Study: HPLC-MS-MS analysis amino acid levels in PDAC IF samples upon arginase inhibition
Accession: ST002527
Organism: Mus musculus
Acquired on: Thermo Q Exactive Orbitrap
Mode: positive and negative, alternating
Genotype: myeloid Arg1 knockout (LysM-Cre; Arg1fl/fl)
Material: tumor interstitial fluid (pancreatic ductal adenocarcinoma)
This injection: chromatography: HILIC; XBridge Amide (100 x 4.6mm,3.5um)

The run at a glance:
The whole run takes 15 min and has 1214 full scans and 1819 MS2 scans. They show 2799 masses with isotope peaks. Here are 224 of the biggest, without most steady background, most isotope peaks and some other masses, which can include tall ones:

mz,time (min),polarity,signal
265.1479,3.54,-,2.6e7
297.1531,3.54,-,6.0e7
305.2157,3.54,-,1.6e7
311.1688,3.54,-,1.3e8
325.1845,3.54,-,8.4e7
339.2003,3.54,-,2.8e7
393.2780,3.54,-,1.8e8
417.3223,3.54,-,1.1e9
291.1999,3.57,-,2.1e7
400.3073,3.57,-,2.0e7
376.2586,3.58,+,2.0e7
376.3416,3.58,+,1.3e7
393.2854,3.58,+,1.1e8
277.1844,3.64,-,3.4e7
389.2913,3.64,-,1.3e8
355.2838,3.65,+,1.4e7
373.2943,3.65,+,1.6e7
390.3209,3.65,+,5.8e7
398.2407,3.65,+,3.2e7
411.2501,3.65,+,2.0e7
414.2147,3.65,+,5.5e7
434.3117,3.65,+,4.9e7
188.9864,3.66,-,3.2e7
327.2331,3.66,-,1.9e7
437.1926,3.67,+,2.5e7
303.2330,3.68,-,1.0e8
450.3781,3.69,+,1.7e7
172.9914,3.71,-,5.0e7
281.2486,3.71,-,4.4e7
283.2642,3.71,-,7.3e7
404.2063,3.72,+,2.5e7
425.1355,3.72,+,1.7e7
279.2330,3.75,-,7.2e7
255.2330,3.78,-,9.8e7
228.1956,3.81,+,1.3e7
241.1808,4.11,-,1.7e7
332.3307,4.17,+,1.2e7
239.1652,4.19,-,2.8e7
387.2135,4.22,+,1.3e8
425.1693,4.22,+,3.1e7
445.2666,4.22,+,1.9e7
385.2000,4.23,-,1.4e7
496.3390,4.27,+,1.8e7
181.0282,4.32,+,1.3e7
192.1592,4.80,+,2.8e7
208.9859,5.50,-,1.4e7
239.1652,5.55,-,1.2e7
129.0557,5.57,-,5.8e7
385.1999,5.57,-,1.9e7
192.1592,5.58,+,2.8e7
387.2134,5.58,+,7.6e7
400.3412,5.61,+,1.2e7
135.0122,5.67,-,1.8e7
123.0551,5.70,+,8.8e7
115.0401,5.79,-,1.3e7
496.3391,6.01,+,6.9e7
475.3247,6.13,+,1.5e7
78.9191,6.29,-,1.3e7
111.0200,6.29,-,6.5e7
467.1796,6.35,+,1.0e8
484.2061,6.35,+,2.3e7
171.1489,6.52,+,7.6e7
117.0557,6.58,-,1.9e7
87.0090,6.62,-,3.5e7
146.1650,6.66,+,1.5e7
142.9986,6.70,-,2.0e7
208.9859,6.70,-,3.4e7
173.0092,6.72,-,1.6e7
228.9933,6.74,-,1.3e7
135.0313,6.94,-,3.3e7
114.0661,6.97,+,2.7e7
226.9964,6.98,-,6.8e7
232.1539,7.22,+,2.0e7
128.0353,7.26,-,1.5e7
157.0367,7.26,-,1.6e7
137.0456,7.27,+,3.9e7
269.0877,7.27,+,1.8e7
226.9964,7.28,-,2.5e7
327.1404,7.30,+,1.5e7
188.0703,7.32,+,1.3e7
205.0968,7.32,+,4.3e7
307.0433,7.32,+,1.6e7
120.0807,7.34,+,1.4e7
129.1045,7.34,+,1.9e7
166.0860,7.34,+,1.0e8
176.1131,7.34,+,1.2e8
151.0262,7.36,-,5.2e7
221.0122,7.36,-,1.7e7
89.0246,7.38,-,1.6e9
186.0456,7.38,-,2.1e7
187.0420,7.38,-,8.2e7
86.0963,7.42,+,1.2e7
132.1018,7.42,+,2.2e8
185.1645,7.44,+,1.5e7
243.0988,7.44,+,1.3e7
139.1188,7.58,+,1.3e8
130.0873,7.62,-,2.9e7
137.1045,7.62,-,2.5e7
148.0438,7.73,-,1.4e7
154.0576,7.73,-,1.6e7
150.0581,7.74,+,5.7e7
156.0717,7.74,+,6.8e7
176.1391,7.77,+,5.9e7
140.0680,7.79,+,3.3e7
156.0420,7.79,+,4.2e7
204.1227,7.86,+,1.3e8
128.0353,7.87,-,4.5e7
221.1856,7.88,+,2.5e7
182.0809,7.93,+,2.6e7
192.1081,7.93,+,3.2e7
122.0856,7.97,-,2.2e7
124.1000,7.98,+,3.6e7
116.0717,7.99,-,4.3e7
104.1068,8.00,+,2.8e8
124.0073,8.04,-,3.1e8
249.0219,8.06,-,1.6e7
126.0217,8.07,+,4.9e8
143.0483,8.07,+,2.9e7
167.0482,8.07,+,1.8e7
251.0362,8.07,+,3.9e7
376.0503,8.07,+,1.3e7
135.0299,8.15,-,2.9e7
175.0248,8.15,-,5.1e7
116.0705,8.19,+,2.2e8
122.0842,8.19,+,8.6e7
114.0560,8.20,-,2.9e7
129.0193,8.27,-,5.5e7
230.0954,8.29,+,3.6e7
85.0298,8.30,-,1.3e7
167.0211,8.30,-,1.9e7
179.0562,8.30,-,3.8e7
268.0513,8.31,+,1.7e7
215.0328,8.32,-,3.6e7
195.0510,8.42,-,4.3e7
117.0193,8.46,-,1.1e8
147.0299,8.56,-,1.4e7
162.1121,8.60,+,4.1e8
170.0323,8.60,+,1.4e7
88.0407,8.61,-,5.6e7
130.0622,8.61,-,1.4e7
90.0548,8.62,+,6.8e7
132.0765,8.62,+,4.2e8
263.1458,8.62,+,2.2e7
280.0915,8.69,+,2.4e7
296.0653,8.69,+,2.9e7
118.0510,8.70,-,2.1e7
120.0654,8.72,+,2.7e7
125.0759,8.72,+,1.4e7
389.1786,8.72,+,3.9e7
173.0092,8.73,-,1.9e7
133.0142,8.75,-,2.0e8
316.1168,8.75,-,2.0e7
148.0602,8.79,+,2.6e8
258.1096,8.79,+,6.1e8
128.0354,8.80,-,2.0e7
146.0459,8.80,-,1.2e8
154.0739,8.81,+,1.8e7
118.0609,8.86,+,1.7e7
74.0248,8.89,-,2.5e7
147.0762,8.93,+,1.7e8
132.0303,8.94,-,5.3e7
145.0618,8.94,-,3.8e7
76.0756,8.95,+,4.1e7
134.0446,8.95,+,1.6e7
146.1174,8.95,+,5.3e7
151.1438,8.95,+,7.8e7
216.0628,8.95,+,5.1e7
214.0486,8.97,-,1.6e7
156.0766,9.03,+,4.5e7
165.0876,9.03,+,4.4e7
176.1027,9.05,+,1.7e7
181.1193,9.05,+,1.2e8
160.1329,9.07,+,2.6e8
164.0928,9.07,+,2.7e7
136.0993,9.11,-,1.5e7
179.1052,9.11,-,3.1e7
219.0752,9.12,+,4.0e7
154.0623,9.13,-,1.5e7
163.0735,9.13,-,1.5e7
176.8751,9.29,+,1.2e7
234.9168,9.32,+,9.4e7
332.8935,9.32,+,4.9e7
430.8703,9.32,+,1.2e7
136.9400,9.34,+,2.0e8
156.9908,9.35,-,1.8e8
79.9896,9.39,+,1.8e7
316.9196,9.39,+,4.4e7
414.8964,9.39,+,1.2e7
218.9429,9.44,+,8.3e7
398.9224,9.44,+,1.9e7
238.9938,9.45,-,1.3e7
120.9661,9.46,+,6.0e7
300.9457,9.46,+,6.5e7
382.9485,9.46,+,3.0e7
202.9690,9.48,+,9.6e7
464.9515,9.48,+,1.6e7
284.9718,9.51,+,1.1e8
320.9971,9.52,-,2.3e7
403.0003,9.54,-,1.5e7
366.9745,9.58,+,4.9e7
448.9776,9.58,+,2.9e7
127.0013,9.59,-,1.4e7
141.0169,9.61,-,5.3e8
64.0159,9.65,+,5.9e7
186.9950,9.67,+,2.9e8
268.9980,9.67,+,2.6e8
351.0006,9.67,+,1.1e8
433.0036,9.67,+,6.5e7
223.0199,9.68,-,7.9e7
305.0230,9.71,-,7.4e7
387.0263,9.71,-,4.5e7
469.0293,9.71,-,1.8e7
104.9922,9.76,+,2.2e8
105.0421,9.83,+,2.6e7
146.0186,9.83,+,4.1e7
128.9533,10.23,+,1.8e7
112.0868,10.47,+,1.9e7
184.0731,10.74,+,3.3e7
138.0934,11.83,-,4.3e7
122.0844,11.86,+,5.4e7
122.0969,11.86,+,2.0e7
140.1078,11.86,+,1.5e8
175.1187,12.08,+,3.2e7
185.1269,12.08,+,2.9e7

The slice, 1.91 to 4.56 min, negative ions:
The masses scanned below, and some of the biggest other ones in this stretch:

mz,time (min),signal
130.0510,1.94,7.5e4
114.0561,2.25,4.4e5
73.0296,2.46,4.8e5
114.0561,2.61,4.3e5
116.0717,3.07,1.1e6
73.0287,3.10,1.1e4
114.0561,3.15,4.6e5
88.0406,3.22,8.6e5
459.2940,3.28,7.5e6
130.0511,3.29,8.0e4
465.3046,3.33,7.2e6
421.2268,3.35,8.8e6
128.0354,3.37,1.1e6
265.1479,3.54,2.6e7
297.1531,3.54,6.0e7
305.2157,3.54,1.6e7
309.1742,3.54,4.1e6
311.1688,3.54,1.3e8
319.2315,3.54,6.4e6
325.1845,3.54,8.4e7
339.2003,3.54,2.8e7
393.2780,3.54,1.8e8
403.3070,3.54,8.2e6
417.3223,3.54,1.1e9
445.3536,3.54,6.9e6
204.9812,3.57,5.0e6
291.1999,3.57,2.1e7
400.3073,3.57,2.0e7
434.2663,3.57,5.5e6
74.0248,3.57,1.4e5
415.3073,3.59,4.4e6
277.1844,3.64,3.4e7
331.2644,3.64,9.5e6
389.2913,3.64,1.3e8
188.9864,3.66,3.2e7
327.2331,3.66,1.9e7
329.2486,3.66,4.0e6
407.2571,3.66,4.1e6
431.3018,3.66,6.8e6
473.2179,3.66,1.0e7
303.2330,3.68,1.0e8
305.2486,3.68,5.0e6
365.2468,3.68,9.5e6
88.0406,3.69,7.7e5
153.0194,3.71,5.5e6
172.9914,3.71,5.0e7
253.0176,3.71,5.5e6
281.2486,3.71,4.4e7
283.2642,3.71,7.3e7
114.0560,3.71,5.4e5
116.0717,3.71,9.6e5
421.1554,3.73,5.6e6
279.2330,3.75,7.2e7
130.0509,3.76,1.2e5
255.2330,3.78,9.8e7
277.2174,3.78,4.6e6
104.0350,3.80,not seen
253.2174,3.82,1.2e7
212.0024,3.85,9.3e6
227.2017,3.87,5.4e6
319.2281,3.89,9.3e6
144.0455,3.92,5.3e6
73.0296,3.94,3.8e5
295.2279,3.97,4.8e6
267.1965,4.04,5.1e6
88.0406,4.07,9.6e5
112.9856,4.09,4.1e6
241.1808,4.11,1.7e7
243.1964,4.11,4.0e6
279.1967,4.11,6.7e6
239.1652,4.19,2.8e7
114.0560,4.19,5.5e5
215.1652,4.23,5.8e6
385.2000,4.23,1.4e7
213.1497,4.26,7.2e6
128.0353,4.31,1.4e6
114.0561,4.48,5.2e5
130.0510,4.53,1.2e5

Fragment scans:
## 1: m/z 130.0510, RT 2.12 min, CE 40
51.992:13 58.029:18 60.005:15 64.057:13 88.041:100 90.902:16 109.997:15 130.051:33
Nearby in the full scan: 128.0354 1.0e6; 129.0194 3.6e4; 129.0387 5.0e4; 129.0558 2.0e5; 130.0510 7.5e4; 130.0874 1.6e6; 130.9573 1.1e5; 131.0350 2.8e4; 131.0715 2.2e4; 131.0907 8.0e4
Ion formula probably C5H8NO3-. The spectrum may be mixed.
Assigned peaks:
m/z 130.051 precursor
m/z 88.041 C3H6NO2-
m/z 58.029 C2H4NO-

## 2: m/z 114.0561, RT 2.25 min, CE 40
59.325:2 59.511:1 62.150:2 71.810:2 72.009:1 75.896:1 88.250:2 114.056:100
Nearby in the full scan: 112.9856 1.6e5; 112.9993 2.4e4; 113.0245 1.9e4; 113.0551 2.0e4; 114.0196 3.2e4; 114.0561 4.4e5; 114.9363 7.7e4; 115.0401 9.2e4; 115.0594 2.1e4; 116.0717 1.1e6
Ion formula probably C5H8NO2-. A better scan would help confirm this.

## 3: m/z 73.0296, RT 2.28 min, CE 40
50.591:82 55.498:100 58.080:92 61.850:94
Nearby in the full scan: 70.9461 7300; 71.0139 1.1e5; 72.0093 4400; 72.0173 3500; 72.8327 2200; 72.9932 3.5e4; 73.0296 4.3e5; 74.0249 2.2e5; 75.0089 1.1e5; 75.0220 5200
Ion formula probably C3H5O2-. May be an in-source fragment. Some main peaks are unassigned, so the spectrum may be mixed.

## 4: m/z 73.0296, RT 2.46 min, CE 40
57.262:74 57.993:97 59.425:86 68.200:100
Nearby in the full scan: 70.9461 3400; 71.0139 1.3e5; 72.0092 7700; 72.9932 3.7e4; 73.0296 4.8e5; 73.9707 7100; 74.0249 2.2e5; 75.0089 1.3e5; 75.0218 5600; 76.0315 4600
Ion formula probably C3H5O2-. May be an in-source fragment. Some main peaks are unassigned, so the spectrum may be mixed.

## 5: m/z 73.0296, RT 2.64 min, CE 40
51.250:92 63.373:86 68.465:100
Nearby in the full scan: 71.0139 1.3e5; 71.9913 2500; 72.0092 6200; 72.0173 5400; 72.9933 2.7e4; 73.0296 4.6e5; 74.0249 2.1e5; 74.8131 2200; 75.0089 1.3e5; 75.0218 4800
Ion formula probably C3H5O2-. May be an in-source fragment. Some main peaks are unassigned, so the spectrum may be mixed.

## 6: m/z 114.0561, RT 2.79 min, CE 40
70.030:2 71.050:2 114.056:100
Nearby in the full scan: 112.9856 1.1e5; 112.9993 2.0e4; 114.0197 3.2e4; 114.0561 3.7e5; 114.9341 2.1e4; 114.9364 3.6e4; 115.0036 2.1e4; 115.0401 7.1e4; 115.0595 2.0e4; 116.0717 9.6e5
Ion C5H8NO2-, likely [M-H]- of C5H9NO2; structure open.
Assigned peaks:
m/z 114.056 precursor
m/z 71.050 C4H7O-
m/z 70.030 C3H4NO-

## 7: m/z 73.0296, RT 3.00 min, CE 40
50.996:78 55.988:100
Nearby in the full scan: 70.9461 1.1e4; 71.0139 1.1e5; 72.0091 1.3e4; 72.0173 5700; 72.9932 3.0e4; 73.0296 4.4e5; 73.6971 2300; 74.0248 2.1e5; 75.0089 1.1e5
Ion formula C3H5O2-; adduct and structure open. May be an in-source fragment. Some main peaks are unassigned, so the spectrum may be mixed.

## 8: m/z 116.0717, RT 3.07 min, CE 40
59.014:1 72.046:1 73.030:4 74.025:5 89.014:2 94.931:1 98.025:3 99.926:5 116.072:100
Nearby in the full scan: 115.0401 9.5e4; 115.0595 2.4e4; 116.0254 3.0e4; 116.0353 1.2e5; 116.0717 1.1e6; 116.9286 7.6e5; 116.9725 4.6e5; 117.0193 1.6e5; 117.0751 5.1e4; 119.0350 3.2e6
Ion formula C5H10NO2-; adduct and structure open. Likely class: Carboxylic acids and derivatives.
Assigned peaks:
m/z 116.072 precursor
m/z 74.025 C2H4NO2-
m/z 73.030 C3H5O2-
m/z 72.046 C3H6NO-
m/z 59.014 C2H3O2-

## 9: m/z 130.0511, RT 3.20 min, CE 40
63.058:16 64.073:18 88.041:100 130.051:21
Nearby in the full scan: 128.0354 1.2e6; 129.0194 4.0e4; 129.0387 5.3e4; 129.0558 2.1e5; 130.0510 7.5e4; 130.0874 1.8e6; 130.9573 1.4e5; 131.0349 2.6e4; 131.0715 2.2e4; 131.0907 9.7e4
Ion formula probably C5H8NO3-. The spectrum may be mixed.
Assigned peaks:
m/z 130.051 precursor
m/z 88.041 C3H6NO2-

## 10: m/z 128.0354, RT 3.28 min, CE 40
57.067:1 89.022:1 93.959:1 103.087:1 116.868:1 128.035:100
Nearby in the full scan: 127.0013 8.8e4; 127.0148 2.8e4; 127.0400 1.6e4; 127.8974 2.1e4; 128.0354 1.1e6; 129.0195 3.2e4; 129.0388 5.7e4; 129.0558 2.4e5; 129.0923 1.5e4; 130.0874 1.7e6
Ion formula C5H6NO3-; adduct and structure open. A better scan would help confirm this.

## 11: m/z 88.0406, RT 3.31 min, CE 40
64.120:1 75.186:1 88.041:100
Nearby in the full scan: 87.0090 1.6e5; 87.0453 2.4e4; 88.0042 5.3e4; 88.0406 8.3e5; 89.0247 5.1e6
Ion formula probably C3H6NO2-. May be an in-source fragment.

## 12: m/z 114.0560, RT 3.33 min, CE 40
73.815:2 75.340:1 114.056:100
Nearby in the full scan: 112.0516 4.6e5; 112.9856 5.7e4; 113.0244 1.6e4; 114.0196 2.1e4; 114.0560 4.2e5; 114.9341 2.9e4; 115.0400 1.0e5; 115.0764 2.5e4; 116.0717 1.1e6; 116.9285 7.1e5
Ion formula C5H8NO2-; adduct and structure open. A better scan would help confirm this.

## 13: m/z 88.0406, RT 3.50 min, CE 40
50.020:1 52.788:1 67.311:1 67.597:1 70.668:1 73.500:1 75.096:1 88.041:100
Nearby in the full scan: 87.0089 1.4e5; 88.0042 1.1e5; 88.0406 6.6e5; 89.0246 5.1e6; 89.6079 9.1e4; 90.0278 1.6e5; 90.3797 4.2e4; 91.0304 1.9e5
Ion formula probably C3H6NO2-. May be an in-source fragment.

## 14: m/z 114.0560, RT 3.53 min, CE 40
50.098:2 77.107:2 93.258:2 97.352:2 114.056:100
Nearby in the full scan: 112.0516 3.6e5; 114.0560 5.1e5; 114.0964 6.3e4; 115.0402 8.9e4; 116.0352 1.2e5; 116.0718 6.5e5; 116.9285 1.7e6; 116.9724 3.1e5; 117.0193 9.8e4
Ion formula C5H8NO2-; adduct and structure open. A better scan would help confirm this.

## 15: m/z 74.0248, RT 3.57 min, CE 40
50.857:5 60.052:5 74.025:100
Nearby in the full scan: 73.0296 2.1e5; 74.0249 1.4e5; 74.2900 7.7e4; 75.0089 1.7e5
Ion formula C2H4NO2-; adduct and structure open. May be an in-source fragment.

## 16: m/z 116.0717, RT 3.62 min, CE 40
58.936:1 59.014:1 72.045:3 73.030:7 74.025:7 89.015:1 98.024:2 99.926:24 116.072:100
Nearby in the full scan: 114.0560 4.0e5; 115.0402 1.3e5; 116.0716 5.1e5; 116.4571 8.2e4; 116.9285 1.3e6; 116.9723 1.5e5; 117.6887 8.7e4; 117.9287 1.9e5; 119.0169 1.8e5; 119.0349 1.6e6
Ion formula C5H10NO2-; adduct and structure open.

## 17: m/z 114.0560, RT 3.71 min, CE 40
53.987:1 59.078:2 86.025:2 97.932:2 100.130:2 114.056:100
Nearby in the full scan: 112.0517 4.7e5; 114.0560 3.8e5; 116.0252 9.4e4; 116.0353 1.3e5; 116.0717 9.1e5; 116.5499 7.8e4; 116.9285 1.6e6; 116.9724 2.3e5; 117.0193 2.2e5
Ion formula probably C5H8NO2-.

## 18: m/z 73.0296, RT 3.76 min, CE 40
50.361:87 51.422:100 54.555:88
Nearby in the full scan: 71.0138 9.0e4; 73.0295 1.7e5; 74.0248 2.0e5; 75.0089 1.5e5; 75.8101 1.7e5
Ion formula C3H5O2-; adduct and structure open. May be an in-source fragment. Some main peaks are unassigned, so the spectrum may be mixed.

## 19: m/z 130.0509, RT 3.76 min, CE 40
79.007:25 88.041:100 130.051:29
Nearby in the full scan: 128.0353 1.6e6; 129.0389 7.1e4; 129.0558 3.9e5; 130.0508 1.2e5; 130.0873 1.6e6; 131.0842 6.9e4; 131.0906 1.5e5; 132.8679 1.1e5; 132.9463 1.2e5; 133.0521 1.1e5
Ion formula C5H8NO3-; adduct and structure open. A better scan would help confirm this. The spectrum may be mixed.
Assigned peaks:
m/z 130.051 precursor
m/z 88.041 C3H6NO2-
m/z 79.007 C4HNO-•

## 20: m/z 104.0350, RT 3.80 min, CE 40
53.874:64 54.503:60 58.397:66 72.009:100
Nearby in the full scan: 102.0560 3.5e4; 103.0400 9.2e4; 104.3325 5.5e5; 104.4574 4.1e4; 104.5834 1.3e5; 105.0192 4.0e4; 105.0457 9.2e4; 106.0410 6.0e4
Ion formula C3H6NO3-; adduct and structure open. A better scan would help confirm this.

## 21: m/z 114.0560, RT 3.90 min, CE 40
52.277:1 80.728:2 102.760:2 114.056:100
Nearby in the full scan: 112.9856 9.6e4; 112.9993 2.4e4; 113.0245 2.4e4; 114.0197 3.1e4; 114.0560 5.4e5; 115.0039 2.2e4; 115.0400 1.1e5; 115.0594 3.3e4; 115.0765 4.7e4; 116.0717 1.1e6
Ion formula C5H8NO2-; adduct and structure open. A better scan would help confirm this.

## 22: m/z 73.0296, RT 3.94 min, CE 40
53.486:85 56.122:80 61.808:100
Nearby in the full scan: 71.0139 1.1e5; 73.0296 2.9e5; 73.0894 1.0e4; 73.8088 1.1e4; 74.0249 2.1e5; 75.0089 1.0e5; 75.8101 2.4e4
Ion formula probably C3H5O2-. May be an in-source fragment. Some main peaks are unassigned, so the spectrum may be mixed.

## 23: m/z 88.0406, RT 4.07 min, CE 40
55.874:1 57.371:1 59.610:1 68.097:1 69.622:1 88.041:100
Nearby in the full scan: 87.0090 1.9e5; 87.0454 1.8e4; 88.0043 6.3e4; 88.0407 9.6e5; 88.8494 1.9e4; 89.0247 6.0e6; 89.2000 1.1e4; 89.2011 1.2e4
Ion formula probably C3H6NO2-. May be an in-source fragment.

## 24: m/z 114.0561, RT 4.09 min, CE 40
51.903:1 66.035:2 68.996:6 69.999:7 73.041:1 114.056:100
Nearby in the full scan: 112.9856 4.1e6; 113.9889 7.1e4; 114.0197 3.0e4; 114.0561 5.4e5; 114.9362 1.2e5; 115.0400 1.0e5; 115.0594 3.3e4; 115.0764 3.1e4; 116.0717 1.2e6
Ion formula C5H8NO2-; adduct and structure open.

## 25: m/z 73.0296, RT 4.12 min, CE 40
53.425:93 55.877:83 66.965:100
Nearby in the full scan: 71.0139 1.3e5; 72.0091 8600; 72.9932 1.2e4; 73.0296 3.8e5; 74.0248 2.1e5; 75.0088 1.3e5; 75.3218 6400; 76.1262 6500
Ion formula probably C3H5O2-. May be an in-source fragment. Some main peaks are unassigned, so the spectrum may be mixed.

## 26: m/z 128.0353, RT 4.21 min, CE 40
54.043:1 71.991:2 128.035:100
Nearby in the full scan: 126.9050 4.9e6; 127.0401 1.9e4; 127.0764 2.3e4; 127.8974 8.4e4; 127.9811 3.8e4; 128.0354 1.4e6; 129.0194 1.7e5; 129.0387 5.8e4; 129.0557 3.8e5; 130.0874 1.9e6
Ion formula probably C5H6NO3-. A better scan would help confirm this.

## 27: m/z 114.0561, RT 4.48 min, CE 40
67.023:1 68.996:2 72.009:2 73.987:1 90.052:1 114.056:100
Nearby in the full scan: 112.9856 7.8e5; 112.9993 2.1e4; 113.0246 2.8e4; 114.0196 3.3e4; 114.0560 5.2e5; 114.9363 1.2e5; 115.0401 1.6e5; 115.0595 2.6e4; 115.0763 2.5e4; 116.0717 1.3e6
Ion formula probably C5H8NO2-.

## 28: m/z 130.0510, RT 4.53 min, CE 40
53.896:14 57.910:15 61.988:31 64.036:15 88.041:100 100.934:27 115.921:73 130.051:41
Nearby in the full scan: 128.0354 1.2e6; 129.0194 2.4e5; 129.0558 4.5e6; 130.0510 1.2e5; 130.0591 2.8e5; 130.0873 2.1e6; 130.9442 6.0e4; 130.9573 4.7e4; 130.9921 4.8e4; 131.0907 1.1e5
Ion formula probably C5H8NO3-. The spectrum may be mixed.

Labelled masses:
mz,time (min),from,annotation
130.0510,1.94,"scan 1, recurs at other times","tentatively C5H8NO3- (the spectrum may be mixed) (perhaps background, or a peak's tail)"
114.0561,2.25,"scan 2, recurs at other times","tentatively C5H8NO2- (perhaps background, or a peak's tail)"
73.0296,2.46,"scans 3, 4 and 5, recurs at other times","tentatively C3H5O2- (the spectrum may be mixed) (perhaps background, or a peak's tail)"
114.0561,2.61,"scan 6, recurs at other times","probably C5H9NO2 [M-H]- (perhaps background, or a peak's tail)"
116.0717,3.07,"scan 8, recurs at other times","C5H10NO2- (perhaps background, or a peak's tail)"
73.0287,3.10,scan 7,probably C3H5O2- (the spectrum may be mixed)
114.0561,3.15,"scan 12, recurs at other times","probably C5H8NO2- (perhaps background, or a peak's tail)"
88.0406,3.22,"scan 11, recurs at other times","tentatively C3H6NO2- (perhaps background, or a peak's tail)"
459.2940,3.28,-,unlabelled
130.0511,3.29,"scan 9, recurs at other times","tentatively C5H8NO3- (the spectrum may be mixed) (perhaps background, or a peak's tail)"
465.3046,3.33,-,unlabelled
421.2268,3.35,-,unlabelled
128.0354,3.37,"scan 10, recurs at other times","probably C5H6NO3- (perhaps background, or a peak's tail)"
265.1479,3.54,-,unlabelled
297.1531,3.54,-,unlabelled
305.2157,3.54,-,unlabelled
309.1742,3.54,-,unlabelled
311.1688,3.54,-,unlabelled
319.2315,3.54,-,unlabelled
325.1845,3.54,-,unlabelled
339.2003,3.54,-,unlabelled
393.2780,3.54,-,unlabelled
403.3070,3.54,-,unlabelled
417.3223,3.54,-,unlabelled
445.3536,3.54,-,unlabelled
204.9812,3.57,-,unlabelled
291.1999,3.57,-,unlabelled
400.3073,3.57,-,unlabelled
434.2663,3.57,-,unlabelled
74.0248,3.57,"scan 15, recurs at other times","probably C2H4NO2- (perhaps background, or a peak's tail)"
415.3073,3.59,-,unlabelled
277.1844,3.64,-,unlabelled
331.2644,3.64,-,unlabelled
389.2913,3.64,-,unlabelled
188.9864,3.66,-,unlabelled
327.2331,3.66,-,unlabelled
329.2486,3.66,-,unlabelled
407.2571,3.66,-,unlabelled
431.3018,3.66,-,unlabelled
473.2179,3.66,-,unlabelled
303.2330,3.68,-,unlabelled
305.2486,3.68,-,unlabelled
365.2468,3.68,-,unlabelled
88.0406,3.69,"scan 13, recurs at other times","tentatively C3H6NO2- (perhaps background, or a peak's tail)"
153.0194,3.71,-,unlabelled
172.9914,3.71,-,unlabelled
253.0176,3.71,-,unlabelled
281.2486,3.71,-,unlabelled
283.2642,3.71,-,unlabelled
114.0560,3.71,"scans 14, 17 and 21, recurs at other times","probably C5H8NO2- (perhaps background, or a peak's tail)"
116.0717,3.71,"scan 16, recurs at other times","probably C5H10NO2- (perhaps background, or a peak's tail)"
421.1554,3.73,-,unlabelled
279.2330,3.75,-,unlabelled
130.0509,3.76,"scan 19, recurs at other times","probably C5H8NO3- (the spectrum may be mixed) (perhaps background, or a peak's tail)"
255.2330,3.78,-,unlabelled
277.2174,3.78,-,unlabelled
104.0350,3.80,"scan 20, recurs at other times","probably C3H6NO3- (not in the survey scan, so doubtful) (perhaps background, or a peak's tail)"
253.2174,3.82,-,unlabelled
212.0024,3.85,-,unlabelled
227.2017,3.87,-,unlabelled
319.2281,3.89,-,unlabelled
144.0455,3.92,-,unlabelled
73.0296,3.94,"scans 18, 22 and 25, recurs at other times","probably C3H5O2- (the spectrum may be mixed) (perhaps background, or a peak's tail)"
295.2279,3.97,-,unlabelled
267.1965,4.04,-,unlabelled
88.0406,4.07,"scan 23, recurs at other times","tentatively C3H6NO2- (perhaps background, or a peak's tail)"
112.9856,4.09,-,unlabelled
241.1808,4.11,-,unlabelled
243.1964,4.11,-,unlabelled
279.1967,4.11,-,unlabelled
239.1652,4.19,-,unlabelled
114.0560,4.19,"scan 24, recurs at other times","probably C5H8NO2- (perhaps background, or a peak's tail)"
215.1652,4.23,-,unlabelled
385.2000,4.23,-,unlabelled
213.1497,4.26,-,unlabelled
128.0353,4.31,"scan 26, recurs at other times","tentatively C5H6NO3- (perhaps background, or a peak's tail)"
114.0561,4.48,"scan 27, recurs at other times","tentatively C5H8NO2- (perhaps background, or a peak's tail)"
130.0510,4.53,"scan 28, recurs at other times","tentatively C5H8NO3- (the spectrum may be mixed) (perhaps background, or a peak's tail)"